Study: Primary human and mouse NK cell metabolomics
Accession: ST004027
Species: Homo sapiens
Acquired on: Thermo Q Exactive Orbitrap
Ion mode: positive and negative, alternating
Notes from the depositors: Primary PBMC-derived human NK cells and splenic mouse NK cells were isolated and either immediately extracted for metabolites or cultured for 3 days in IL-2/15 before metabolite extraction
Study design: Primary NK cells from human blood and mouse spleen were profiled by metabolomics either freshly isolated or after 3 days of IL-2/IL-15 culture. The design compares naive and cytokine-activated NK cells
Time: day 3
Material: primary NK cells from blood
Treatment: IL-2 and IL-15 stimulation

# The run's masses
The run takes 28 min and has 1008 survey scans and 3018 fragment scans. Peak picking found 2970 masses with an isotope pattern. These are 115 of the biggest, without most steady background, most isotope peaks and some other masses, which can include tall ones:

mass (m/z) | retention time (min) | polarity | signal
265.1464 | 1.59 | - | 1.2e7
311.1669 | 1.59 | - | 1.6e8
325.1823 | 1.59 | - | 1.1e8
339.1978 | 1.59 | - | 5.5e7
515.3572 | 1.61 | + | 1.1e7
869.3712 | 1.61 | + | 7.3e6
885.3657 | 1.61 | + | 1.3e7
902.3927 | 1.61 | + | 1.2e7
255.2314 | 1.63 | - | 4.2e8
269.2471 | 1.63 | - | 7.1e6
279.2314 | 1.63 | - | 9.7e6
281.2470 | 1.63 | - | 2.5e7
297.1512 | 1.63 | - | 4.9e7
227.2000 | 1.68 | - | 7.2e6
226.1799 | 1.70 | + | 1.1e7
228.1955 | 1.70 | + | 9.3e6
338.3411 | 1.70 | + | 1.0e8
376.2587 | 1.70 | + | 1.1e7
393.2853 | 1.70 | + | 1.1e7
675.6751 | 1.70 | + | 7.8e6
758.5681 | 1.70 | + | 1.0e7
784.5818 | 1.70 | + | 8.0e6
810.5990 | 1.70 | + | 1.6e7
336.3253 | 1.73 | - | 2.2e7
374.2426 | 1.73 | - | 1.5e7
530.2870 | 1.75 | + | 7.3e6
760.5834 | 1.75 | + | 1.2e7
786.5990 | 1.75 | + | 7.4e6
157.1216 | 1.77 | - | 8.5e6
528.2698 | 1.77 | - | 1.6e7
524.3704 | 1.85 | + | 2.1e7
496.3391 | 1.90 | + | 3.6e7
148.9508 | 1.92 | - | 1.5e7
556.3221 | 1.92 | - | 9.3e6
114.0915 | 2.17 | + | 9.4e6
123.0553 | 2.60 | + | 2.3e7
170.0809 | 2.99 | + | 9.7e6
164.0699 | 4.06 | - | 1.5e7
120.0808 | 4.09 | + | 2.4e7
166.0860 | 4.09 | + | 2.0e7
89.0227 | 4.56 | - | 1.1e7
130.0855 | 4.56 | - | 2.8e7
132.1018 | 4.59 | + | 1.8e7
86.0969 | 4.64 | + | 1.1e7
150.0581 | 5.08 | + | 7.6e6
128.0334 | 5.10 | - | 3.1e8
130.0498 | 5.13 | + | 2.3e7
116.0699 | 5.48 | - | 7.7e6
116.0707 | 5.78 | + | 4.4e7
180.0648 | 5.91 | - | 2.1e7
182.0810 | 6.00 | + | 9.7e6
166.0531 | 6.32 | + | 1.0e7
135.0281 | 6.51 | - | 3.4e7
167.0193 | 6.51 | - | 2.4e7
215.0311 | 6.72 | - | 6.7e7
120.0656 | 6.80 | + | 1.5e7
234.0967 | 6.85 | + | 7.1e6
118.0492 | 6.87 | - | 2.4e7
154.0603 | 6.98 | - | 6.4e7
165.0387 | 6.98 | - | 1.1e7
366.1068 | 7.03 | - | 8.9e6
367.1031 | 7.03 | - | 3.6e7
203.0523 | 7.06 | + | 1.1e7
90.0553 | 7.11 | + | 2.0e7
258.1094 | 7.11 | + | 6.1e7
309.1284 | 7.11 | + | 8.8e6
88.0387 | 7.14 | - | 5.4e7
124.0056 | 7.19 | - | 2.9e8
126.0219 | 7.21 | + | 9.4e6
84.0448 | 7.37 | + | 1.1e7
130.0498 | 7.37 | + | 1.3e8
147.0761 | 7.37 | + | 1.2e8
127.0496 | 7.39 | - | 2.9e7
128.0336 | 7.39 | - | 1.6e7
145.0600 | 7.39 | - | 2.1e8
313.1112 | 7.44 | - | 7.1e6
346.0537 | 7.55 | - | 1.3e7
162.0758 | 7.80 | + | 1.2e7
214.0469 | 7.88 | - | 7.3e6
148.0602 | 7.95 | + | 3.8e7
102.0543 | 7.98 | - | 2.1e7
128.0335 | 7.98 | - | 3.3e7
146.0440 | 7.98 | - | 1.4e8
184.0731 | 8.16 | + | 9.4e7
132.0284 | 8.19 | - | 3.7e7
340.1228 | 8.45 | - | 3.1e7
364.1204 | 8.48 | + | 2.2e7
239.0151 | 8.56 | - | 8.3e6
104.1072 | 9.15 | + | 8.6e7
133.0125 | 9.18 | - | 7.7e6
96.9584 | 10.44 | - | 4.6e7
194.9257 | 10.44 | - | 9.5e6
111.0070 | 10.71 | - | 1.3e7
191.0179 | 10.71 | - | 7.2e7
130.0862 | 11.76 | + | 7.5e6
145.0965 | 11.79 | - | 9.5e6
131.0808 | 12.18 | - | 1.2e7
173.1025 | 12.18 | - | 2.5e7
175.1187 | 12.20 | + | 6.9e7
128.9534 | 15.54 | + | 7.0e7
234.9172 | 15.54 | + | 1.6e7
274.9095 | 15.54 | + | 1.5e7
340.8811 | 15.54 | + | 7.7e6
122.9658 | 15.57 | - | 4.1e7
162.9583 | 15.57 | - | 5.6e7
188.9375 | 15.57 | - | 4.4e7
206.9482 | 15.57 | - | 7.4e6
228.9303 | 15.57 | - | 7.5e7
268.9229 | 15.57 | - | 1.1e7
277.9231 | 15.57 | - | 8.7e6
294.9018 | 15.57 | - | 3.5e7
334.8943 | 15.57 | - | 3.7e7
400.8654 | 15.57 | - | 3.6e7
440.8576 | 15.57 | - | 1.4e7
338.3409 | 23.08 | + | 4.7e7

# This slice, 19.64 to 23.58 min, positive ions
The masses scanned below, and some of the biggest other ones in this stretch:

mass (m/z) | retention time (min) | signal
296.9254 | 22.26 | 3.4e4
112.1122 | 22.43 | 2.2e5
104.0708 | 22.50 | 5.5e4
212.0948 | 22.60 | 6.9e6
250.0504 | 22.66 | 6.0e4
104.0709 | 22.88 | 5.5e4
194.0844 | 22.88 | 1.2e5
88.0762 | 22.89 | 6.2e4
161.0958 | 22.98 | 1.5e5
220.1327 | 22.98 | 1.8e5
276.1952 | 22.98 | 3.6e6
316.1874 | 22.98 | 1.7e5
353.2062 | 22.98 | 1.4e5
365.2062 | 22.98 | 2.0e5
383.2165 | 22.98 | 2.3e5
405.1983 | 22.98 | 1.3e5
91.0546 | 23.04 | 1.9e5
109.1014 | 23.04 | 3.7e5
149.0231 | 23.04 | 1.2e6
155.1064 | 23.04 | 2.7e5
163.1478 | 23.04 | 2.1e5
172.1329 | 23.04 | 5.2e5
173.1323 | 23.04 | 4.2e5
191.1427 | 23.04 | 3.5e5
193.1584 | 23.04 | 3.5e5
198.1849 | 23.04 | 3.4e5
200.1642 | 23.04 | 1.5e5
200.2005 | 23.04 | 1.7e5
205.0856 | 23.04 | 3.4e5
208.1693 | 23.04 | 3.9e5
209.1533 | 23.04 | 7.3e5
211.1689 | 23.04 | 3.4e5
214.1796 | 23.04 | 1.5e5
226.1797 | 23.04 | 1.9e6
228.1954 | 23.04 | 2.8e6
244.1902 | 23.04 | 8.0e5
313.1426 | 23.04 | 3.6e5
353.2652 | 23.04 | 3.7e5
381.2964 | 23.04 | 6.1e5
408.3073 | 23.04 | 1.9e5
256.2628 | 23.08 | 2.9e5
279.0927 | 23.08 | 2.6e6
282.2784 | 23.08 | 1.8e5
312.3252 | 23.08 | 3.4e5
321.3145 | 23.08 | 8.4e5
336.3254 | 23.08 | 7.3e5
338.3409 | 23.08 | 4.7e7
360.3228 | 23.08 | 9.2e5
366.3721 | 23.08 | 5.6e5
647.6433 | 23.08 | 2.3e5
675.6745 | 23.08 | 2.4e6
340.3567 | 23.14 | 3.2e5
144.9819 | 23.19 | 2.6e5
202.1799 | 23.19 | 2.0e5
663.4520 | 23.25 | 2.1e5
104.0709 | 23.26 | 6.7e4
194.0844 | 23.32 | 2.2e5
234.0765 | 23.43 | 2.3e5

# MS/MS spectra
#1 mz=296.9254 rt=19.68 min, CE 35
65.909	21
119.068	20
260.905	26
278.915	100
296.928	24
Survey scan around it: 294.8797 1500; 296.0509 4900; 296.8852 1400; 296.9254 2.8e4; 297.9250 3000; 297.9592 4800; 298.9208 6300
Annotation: Likely inorganic or metal-containing ion. Confidence 0.65.

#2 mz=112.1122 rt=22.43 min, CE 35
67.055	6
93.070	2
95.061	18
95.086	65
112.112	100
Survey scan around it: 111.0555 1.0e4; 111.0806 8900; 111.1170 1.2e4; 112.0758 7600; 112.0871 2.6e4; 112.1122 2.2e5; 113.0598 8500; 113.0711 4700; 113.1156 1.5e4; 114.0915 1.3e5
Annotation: Composition C7H14N+; not identified further. Confidence 1.00.
Assigned peaks: m/z 67.055 C5H7+ (loss of C2H7N) | m/z 95.086 C7H11+ (loss of NH3) | m/z 112.112 precursor

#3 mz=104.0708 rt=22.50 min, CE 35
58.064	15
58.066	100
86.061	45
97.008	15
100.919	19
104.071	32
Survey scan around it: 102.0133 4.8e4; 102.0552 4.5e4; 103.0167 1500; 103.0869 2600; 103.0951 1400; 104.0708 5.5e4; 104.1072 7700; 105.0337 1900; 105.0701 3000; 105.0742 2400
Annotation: Composition C4H10NO2+; not identified further. Confidence 0.90.
Structure candidates for C4H9NO2 [M+H]+, most likely first: HBA, CC(O)CC(N)=O: 0.11 | 3-aminoisobutanoic acid, CC(CN)C(=O)O: 0.03 | none of these: 0.86
Assigned peaks: m/z 58.066 C3H8N+ (loss of CH2O2) | m/z 86.061 C4H8NO+ (loss of H2O) | m/z 104.071 precursor

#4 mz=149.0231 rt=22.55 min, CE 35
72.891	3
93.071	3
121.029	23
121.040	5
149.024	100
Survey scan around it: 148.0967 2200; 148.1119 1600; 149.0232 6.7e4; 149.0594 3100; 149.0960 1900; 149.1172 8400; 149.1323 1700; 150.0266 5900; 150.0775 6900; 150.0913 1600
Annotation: Composition C8H5O3+; not identified further. Confidence 0.91.
Assigned peaks: m/z 121.029 C7H5O2+ (loss of CO) | m/z 149.024 precursor

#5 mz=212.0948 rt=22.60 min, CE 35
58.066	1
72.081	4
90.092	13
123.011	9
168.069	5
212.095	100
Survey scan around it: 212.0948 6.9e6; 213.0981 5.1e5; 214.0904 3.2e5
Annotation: Composition C7H18NO4S+; not identified further. Confidence 1.00.
Assigned peaks: m/z 58.066 C3H8N+ (loss of C4H10O4S) | m/z 72.081 C4H10N+ (loss of C3H8O4S) | m/z 90.092 C4H12NO+ (loss of C3H6O3S) | m/z 123.011 C3H7O3S+ (loss of C4H11NO) | m/z 168.069 C5H14NO3S+ (loss of C2H4O) | m/z 212.095 precursor

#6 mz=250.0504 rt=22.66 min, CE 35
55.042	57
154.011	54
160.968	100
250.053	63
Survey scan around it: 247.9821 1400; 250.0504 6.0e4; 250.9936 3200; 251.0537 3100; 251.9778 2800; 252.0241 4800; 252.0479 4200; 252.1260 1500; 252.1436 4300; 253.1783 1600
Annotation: Composition C7H17KNO4S+; not identified further. Another ion of the same compound would help confirm this. Confidence 0.98.
Assigned peaks: m/z 160.968 C3H6KO3S+ (loss of C4H11NO) | m/z 250.053 precursor

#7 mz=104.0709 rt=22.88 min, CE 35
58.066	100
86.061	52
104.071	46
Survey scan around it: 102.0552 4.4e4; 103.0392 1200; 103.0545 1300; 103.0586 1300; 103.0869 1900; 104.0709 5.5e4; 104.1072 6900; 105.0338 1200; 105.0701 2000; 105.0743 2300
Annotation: [M+H]+ of C4H9NO2; a weak lead is 3-aminoisobutanoic acid, CC(CN)C(=O)O or something close to it. Confidence 0.58.
Structure candidates for C4H9NO2 [M+H]+, most likely first: 3-aminoisobutanoic acid, CC(CN)C(=O)O: 0.35 | none of these: 0.65
Assigned peaks: m/z 58.066 C3H8N+ (loss of CH2O2) | m/z 86.061 C4H8NO+ (loss of H2O) | m/z 104.071 precursor

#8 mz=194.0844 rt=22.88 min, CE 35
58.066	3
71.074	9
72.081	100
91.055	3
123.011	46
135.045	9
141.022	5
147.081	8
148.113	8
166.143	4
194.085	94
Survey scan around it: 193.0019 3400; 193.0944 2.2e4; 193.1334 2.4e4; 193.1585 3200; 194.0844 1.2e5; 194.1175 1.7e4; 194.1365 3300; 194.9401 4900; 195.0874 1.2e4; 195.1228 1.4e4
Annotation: [M+H-H2O]+ of C7H17NO4S; a weak lead is 3-[2-hydroxypropyl(methyl)amino]propane-1-sulfonic acid, CC(O)CN(C)CCCS(=O)(=O)O or something close to it. Confidence 0.50.
Structure candidates for C7H17NO4S [M+H-H2O]+, most likely first: 3-[2-hydroxypropyl(methyl)amino]propane-1-sulfonic acid, CC(O)CN(C)CCCS(=O)(=O)O: 0.27 | C[N+](C)(CCO)CCCS(=O)(=O)[O-]: 0.03 | none of these: 0.70
Assigned peaks: m/z 72.081 C4H10N+ (loss of C3H6O3S) | m/z 123.011 C3H7O3S+ (loss of C4H9N) | m/z 194.085 precursor

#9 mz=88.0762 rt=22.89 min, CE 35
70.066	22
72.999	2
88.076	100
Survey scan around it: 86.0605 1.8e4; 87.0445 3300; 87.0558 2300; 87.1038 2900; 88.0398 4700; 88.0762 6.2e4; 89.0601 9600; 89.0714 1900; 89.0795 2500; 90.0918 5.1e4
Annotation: Composition C4H10NO+; not identified further. Confidence 0.92.
Structure candidates, most likely first: Diethanolamine, OCCNCCO as [M+H-H2O]+: 0.28 | 1,2-dimethylaziridin-2-ol, CN1CC1(C)O as [M+H]+: 0.05 | 2-(1-Aziridinyl)ethanol, OCCN1CC1 as [M+H]+: 0.04 | none of these: 0.63
Assigned peaks: m/z 70.066 C4H8N+ (loss of H2O) | m/z 88.076 precursor

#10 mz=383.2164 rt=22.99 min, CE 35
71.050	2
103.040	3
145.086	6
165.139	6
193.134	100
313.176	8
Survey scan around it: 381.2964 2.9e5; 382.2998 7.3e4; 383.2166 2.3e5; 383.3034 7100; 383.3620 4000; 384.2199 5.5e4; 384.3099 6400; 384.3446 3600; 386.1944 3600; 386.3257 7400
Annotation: Tentative formulas, best first: C19H31N2O6+ 0.53. If right, neutral C19H30N2O6, [M+H]+. If C19H31N2O6+: peaks explained: 313.176 C15H25N2O5+, 193.134 C11H17N2O+, 165.139 C10H17N2+, 145.086 C7H13O3+.

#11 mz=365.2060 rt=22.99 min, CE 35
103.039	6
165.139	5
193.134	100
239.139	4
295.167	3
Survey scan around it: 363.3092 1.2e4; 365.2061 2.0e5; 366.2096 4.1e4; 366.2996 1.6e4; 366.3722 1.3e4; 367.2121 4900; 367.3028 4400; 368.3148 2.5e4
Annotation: Tentative formulas, best first: C19H29N2O5+ 0.68. If right, neutral C19H28N2O5, [M+H]+. If C19H29N2O5+: fragments: 239.139 C12H19N2O3+, 193.134 C11H17N2O+, 165.139 C10H17N2+, 103.039 C4H7O3+.

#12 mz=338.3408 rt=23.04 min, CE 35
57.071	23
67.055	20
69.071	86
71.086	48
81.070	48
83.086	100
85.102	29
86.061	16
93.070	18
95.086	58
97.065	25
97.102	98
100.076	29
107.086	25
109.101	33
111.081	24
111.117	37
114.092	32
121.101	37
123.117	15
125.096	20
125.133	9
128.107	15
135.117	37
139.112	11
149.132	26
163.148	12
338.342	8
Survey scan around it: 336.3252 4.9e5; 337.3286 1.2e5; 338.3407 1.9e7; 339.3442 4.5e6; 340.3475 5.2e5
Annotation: C22H44NO+; most likely C22H43NO as [M+H]+. No structure assigned. Confidence 0.95.
Assigned peaks: m/z 57.071 C4H9+ | m/z 67.055 C5H7+ | m/z 69.071 C5H9+ | m/z 71.086 C5H11+ | m/z 81.070 C6H9+ | m/z 83.086 C6H11+ | m/z 85.102 C6H13+ | m/z 86.061 C4H8NO+ | m/z 93.070 C7H9+ | m/z 95.086 C7H11+ | m/z 97.065 C6H9O+ | m/z 97.102 C7H13+ | m/z 100.076 C5H10NO+ | m/z 107.086 C8H11+ | m/z 109.101 C8H13+ | m/z 111.081 C7H11O+ | m/z 111.117 C8H15+ | m/z 114.092 C6H12NO+ | m/z 121.101 C9H13+ | m/z 123.117 C9H15+ | m/z 125.096 C8H13O+ | m/z 125.133 C9H17+ | m/z 128.107 C7H14NO+ | m/z 135.117 C10H15+ | m/z 139.112 C9H15O+ (loss of C13H29N) | m/z 149.132 C11H17+ | m/z 163.148 C12H19+ | m/z 338.342 precursor

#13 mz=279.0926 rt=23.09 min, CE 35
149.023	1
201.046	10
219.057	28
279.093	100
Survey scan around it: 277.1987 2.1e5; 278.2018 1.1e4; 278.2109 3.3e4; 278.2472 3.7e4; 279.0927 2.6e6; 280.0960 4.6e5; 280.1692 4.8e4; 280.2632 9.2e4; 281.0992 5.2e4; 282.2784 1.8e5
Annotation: Best ion formula, uncertain: C18H16OP+.

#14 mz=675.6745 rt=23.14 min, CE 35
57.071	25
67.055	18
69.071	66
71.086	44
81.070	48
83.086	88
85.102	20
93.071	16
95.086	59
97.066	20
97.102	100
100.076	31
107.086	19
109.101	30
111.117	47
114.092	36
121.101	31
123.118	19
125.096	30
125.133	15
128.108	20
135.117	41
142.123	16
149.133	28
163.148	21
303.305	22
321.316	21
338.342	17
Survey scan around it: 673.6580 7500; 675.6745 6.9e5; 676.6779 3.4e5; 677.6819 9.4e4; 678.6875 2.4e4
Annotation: Elutes with scan 12, and together they fit one molecule, C22H43NO, as [M+H]+ there and [2M+H]+ here. So this ion is probably C44H87N2O2+.
Assigned peaks: m/z 57.071 C4H9+ | m/z 67.055 C5H7+ | m/z 69.071 C5H9+ | m/z 71.086 C5H11+ | m/z 81.070 C6H9+ | m/z 83.086 C6H11+ | m/z 85.102 C6H13+ | m/z 93.071 C7H9+ | m/z 95.086 C7H11+ | m/z 97.066 C6H9O+ | m/z 97.102 C7H13+ | m/z 100.076 C5H10NO+ | m/z 107.086 C8H11+ | m/z 109.101 C8H13+ | m/z 111.117 C8H15+ | m/z 114.092 C6H12NO+ | m/z 121.101 C9H13+ | m/z 123.118 C9H15+ | m/z 125.096 C8H13O+ | m/z 125.133 C9H17+ | m/z 128.108 C7H14NO+ | m/z 135.117 C10H15+ | m/z 142.123 C8H16NO+ | m/z 149.133 C11H17+ | m/z 163.148 C12H19+ | m/z 303.305 C22H39+ | m/z 321.316 C22H41O+ | m/z 338.342 C22H44NO+

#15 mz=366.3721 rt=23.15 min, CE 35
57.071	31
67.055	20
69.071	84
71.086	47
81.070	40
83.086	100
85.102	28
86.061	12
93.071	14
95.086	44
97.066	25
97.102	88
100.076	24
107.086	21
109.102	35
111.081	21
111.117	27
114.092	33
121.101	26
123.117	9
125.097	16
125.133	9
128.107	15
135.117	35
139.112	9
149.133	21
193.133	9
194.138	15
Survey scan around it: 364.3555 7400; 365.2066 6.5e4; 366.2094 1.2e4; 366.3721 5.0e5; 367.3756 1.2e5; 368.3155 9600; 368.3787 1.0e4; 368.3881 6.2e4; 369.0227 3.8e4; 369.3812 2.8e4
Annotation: C24H48NO+; most likely C24H47NO as [M+H]+. No structure assigned. Confidence 0.94.
Assigned peaks: m/z 57.071 C4H9+ | m/z 67.055 C5H7+ | m/z 69.071 C5H9+ | m/z 71.086 C5H11+ | m/z 81.070 C6H9+ | m/z 83.086 C6H11+ | m/z 85.102 C6H13+ | m/z 86.061 C4H8NO+ | m/z 93.071 C7H9+ | m/z 95.086 C7H11+ | m/z 97.066 C6H9O+ | m/z 97.102 C7H13+ | m/z 100.076 C5H10NO+ | m/z 107.086 C8H11+ | m/z 109.102 C8H13+ | m/z 111.081 C7H11O+ | m/z 111.117 C8H15+ | m/z 114.092 C6H12NO+ | m/z 121.101 C9H13+ | m/z 123.117 C9H15+ | m/z 125.097 C8H13O+ | m/z 125.133 C9H17+ | m/z 128.107 C7H14NO+ | m/z 135.117 C10H15+ | m/z 139.112 C9H15O+ | m/z 149.133 C11H17+

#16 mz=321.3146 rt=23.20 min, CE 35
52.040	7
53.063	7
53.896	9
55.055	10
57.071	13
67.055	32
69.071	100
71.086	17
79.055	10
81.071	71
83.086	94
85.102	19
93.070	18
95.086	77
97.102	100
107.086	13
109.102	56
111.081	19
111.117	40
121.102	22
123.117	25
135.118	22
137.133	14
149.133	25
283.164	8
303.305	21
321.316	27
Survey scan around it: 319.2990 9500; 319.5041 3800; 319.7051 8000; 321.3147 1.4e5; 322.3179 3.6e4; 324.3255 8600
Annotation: Elutes with scan 12, and together they fit one molecule, C22H43NO, as [M+H]+ there and [M+H-NH3]+ here. So this ion is probably C22H41O+.
Assigned peaks: m/z 55.055 C4H7+ | m/z 57.071 C4H9+ | m/z 67.055 C5H7+ | m/z 69.071 C5H9+ | m/z 71.086 C5H11+ | m/z 79.055 C6H7+ | m/z 81.071 C6H9+ | m/z 83.086 C6H11+ | m/z 85.102 C6H13+ | m/z 93.070 C7H9+ | m/z 95.086 C7H11+ | m/z 97.102 C7H13+ | m/z 107.086 C8H11+ | m/z 109.102 C8H13+ | m/z 111.081 C7H11O+ | m/z 111.117 C8H15+ | m/z 121.102 C9H13+ | m/z 123.117 C9H15+ (loss of C13H26O) | m/z 135.118 C10H15+ (loss of C12H26O) | m/z 137.133 C10H17+ (loss of C12H24O) | m/z 149.133 C11H17+ (loss of C11H24O) | m/z 303.305 C22H39+ (loss of H2O) | m/z 321.316 precursor

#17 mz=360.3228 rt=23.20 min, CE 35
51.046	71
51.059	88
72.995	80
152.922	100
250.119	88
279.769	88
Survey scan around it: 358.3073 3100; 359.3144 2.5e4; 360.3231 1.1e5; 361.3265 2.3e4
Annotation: Comes out with scan 12, and the two masses fit one molecule, C22H43NO, as [M+H]+ there and [M+Na]+ here. So this ion is probably C22H43NNaO+.

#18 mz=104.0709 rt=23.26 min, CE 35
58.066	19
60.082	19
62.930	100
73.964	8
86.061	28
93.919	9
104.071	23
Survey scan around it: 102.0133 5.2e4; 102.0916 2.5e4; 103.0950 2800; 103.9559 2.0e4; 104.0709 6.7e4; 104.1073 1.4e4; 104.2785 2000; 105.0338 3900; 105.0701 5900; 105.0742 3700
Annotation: C4H10NO2+; most likely C4H9NO2 as [M+H]+. No structure assigned.

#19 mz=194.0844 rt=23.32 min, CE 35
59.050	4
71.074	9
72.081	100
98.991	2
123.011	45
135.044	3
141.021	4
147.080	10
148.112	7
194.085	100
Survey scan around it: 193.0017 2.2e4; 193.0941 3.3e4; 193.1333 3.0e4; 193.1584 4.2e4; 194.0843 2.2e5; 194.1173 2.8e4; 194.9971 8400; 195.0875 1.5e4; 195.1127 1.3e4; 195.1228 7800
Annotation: [M+H-H2O]+ of C7H17NO4S; a weak lead is 3-[2-hydroxypropyl(methyl)amino]propane-1-sulfonic acid, CC(O)CN(C)CCCS(=O)(=O)O or something close to it. Confidence 0.50.
Structure candidates for C7H17NO4S [M+H-H2O]+, most likely first: 3-[2-hydroxypropyl(methyl)amino]propane-1-sulfonic acid, CC(O)CN(C)CCCS(=O)(=O)O: 0.27 | C[N+](C)(CCO)CCCS(=O)(=O)[O-]: 0.03 | none of these: 0.70
Assigned peaks: m/z 59.050 C3H7O+ (loss of C4H9NO2S) | m/z 72.081 C4H10N+ (loss of C3H6O3S) | m/z 123.011 C3H7O3S+ (loss of C4H9N) | m/z 194.085 precursor

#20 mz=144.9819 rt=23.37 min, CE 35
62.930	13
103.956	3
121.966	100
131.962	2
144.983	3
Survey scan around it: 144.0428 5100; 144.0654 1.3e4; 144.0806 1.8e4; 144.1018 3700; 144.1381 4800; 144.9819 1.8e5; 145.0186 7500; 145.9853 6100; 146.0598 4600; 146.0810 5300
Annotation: Likely inorganic or metal-containing ion. Confidence 0.80.

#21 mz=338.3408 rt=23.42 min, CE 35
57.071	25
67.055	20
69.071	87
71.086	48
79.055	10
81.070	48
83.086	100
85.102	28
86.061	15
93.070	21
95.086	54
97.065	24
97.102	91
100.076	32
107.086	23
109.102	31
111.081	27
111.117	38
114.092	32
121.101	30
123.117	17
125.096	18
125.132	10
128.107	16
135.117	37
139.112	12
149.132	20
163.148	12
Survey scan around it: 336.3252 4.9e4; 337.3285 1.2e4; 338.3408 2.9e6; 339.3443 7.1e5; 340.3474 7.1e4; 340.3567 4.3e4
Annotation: C22H44NO+; most likely C22H43NO as [M+H]+. No structure assigned. Confidence 0.94. Class: Fatty Acyls.
Assigned peaks: m/z 57.071 C4H9+ | m/z 67.055 C5H7+ | m/z 69.071 C5H9+ | m/z 71.086 C5H11+ | m/z 79.055 C6H7+ | m/z 81.070 C6H9+ | m/z 83.086 C6H11+ | m/z 85.102 C6H13+ | m/z 86.061 C4H8NO+ | m/z 93.070 C7H9+ | m/z 95.086 C7H11+ | m/z 97.065 C6H9O+ | m/z 97.102 C7H13+ | m/z 100.076 C5H10NO+ | m/z 107.086 C8H11+ | m/z 109.102 C8H13+ | m/z 111.081 C7H11O+ | m/z 111.117 C8H15+ | m/z 114.092 C6H12NO+ | m/z 121.101 C9H13+ | m/z 123.117 C9H15+ | m/z 125.096 C8H13O+ | m/z 125.132 C9H17+ | m/z 128.107 C7H14NO+ | m/z 135.117 C10H15+ | m/z 139.112 C9H15O+ (loss of C13H29N) | m/z 149.132 C11H17+ | m/z 163.148 C12H19+

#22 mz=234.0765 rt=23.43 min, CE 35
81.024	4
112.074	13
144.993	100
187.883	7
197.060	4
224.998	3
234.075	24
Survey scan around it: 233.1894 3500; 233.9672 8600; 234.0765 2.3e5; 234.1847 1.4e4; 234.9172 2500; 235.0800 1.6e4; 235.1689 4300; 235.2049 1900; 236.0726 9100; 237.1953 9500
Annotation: C7H17NNaO4S+; most likely C7H17NO4S as [M+Na]+. No structure assigned. Confidence 0.87. Class: Organic sulfonic acids and derivatives.
Structure candidates for C7H17NO4S [M+Na]+, most likely first: C[N+](C)(CCO)CCCS(=O)(=O)[O-]: 0.32 | none of these: 0.68
Assigned peaks: m/z 112.074 C4H11NNaO+ (loss of C3H6O3S) | m/z 144.993 C3H6NaO3S+ (loss of C4H11NO) | m/z 234.075 precursor

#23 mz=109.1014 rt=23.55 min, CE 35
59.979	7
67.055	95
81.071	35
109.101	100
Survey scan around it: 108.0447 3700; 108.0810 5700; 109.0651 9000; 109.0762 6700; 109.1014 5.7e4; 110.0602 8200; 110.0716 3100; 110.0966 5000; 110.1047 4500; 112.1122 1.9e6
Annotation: This mass peaks at the same time as that of scan 12, whose fragments include this mass, so it may be a piece formed before the scan. Without that clue: Best ion formula, uncertain: C8H13+. Confidence 0.90.
Assigned peaks: m/z 67.055 C5H7+ (loss of C3H6) | m/z 81.071 C6H9+ (loss of C2H4) | m/z 109.101 precursor

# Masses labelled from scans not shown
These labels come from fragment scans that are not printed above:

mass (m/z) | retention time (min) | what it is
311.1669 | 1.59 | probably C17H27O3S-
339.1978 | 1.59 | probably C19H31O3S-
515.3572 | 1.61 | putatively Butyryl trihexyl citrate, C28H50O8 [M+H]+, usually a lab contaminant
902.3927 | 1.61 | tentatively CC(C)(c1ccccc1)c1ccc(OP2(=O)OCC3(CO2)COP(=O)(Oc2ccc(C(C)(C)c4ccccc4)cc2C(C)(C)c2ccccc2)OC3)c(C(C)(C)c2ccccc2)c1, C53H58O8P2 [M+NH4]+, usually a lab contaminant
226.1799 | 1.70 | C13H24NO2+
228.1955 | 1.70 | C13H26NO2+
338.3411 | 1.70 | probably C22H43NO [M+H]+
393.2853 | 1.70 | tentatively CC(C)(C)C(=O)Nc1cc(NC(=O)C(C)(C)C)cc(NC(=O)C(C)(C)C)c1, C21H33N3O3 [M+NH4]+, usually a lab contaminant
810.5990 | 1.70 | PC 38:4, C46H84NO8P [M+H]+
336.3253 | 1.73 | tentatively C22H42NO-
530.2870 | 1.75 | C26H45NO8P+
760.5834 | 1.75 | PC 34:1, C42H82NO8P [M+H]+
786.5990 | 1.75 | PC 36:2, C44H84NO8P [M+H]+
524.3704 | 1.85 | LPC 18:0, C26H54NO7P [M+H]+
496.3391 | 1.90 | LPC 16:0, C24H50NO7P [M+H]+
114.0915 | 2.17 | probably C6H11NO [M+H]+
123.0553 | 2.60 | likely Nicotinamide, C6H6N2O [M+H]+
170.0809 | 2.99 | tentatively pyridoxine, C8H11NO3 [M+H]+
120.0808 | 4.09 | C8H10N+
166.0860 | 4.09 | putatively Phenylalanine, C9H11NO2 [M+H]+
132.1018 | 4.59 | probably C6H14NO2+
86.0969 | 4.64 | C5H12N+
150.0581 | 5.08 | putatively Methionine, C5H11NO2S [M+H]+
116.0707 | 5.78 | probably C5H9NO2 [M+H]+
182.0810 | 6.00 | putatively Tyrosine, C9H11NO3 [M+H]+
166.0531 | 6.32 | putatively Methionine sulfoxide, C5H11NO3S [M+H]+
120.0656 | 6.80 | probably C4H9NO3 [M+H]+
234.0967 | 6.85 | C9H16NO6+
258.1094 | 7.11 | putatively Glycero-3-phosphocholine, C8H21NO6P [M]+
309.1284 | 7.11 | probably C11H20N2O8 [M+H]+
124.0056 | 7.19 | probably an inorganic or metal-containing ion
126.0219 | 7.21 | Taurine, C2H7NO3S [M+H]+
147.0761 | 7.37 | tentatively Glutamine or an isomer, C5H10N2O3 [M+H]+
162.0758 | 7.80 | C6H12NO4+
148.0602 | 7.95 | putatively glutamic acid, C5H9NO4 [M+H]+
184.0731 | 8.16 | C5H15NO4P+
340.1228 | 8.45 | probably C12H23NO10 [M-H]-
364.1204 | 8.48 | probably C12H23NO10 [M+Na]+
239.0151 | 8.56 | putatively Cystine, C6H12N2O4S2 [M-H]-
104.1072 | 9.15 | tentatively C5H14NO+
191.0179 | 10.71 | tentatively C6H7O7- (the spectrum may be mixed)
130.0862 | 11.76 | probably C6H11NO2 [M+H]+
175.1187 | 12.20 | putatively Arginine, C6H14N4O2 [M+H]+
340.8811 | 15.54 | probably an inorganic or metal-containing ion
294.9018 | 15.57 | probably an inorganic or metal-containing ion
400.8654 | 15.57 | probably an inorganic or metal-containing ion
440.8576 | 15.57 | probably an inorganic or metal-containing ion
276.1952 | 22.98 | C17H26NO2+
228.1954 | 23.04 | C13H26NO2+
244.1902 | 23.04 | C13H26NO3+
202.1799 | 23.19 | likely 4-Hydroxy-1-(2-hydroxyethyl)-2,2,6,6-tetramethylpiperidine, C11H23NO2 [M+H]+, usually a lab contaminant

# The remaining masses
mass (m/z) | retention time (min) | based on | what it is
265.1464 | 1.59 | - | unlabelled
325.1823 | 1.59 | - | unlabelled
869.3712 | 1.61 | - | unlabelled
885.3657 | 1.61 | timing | probably [M+H]+ of the molecule that gives 902.3927 (C53H58O8P2), usually a lab contaminant
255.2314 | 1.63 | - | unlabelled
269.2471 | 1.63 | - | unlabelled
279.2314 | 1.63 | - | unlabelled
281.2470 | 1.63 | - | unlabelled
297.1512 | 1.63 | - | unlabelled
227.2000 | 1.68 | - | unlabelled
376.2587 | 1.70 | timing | probably [M+H]+ of the molecule that gives 393.2853 (C21H33N3O3), usually a lab contaminant
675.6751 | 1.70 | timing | probably [2M+H]+ of the molecule that gives 338.3411 (C22H43NO)
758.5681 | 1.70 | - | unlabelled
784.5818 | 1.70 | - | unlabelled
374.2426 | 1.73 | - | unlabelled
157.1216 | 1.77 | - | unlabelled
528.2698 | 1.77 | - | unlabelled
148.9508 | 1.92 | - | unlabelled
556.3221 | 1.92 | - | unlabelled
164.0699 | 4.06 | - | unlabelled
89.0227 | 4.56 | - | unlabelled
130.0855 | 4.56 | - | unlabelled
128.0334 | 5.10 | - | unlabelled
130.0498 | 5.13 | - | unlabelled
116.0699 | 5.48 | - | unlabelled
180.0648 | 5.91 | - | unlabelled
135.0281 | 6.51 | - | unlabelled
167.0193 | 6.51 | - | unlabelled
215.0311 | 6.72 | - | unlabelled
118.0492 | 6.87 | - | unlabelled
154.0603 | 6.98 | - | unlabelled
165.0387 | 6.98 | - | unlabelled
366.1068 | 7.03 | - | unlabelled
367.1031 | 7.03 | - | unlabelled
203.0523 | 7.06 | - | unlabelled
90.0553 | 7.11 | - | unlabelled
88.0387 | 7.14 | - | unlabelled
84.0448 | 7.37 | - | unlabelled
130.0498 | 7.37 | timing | probably [M+H-NH3]+ of the molecule that gives 147.0761 (tentatively Glutamine or an isomer)
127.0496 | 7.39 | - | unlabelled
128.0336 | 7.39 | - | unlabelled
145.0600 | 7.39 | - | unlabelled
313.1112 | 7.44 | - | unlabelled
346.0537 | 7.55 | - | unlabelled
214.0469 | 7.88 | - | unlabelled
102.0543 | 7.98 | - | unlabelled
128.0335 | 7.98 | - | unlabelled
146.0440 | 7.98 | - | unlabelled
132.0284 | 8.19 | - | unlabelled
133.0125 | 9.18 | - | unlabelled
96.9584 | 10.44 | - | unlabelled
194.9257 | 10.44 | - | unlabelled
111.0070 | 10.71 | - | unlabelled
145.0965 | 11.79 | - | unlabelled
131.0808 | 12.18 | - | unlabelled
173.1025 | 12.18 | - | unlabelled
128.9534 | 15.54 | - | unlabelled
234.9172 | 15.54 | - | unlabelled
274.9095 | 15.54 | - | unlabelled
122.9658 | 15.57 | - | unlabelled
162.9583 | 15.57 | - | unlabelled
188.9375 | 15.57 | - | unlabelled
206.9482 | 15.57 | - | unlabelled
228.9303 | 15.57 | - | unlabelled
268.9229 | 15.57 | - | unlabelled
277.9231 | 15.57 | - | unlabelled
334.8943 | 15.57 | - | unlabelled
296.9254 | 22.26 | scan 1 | probably an inorganic or metal-containing ion
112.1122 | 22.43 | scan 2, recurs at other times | C7H14N+ (perhaps background, or a peak's tail)
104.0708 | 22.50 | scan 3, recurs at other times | C4H10NO2+ (perhaps background, or a peak's tail)
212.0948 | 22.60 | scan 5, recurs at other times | C7H18NO4S+ (perhaps background, or a peak's tail)
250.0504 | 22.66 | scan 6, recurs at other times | probably C7H17KNO4S+ (perhaps background, or a peak's tail)
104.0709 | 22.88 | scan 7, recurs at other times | tentatively 3-aminoisobutanoic acid or an isomer, C4H9NO2 [M+H]+ (perhaps background, or a peak's tail)
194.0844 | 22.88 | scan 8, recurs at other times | tentatively 3-[2-hydroxypropyl(methyl)amino]propane-1-sulfonic acid or an isomer, C7H17NO4S [M+H-H2O]+, usually a lab contaminant (perhaps background, or a peak's tail)
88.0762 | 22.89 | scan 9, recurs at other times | C4H10NO+ (perhaps background, or a peak's tail)
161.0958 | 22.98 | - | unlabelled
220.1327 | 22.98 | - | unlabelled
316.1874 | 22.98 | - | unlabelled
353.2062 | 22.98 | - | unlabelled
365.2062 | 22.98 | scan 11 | unlabelled
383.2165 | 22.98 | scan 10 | unlabelled
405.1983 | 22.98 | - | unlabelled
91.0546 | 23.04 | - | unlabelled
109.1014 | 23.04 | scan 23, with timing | C8H13+, probably an in-source fragment of the molecule that gives 338.3409 (C22H43NO)
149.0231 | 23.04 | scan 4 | C8H5O3+
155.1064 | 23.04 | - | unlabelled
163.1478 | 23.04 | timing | probably an in-source fragment of the molecule that gives 338.3409 (C22H43NO)
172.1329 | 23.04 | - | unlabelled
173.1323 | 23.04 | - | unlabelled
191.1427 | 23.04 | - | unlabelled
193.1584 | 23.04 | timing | probably [M+H-H2O]+ of the molecule that gives 228.1954 (C13H22O2)
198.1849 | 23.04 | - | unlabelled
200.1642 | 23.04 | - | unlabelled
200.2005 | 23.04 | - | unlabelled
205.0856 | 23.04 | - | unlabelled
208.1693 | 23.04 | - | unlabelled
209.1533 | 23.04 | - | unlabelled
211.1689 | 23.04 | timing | probably [M+H]+ of the molecule that gives 228.1954 (C13H22O2)
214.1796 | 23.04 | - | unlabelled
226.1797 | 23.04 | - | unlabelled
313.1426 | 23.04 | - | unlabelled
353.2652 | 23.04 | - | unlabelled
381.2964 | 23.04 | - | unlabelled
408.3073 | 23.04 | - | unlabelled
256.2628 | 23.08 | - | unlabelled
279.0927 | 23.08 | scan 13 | tentatively C18H16OP+
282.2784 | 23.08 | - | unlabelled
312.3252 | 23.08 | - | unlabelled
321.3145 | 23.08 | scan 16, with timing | probably [M+H-NH3]+ of the molecule that gives 338.3409 (C22H43NO)
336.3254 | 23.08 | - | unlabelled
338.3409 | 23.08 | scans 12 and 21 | probably C22H43NO [M+H]+
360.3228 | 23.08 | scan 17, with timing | probably [M+Na]+ of the molecule that gives 338.3409 (C22H43NO)
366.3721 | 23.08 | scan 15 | probably C24H47NO [M+H]+
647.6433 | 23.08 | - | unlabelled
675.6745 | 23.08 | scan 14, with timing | probably [2M+H]+ of the molecule that gives 338.3409 (C22H43NO)
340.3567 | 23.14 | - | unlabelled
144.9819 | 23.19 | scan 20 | probably an inorganic or metal-containing ion
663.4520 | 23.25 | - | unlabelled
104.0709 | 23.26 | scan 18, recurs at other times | probably C4H9NO2 [M+H]+ (perhaps background, or a peak's tail)
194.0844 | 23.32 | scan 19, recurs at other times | tentatively 3-[2-hydroxypropyl(methyl)amino]propane-1-sulfonic acid or an isomer, C7H17NO4S [M+H-H2O]+, usually a lab contaminant (perhaps background, or a peak's tail)
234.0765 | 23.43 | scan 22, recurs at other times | probably C7H17NO4S [M+Na]+ (perhaps background, or a peak's tail)

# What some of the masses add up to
- At 1.61 min, 2 masses probably come from one molecule, tentatively CC(C)(c1ccccc1)c1ccc(OP2(=O)OCC3(CO2)COP(=O)(Oc2ccc(C(C)(C)c4ccccc4)cc2C(C)(C)c2ccccc2)OC3)c(C(C)(C)c2ccccc2)c1 (C53H58O8P2), usually a lab contaminant: 902.3927 [M+NH4]+ and 885.3657 [M+H]+.
- At 1.70 min, 2 masses probably come from one molecule, tentatively CC(C)(C)C(=O)Nc1cc(NC(=O)C(C)(C)C)cc(NC(=O)C(C)(C)C)c1 (C21H33N3O3), usually a lab contaminant: 393.2853 [M+NH4]+ and 376.2587 [M+H]+.
- At 1.70 min, 2 masses probably come from one molecule, C22H43NO: 338.3411 [M+H]+ and 675.6751 [2M+H]+.
- At 7.37 min, 2 masses probably come from one molecule, tentatively Glutamine or an isomer (C5H10N2O3): 147.0761 [M+H]+ and 130.0498 [M+H-NH3]+.
- At 23.04 min, 3 masses probably come from one molecule, C13H22O2: 228.1954 [M+NH4]+, 211.1689 [M+H]+ and 193.1584 [M+H-H2O]+.
- At 23.08 min, 6 masses probably come from one molecule, C22H43NO: 338.3409 [M+H]+, 360.3228 [M+Na]+, 675.6745 [2M+H]+, 321.3145 [M+H-NH3]+, 109.1014 fragment and 163.1478 fragment.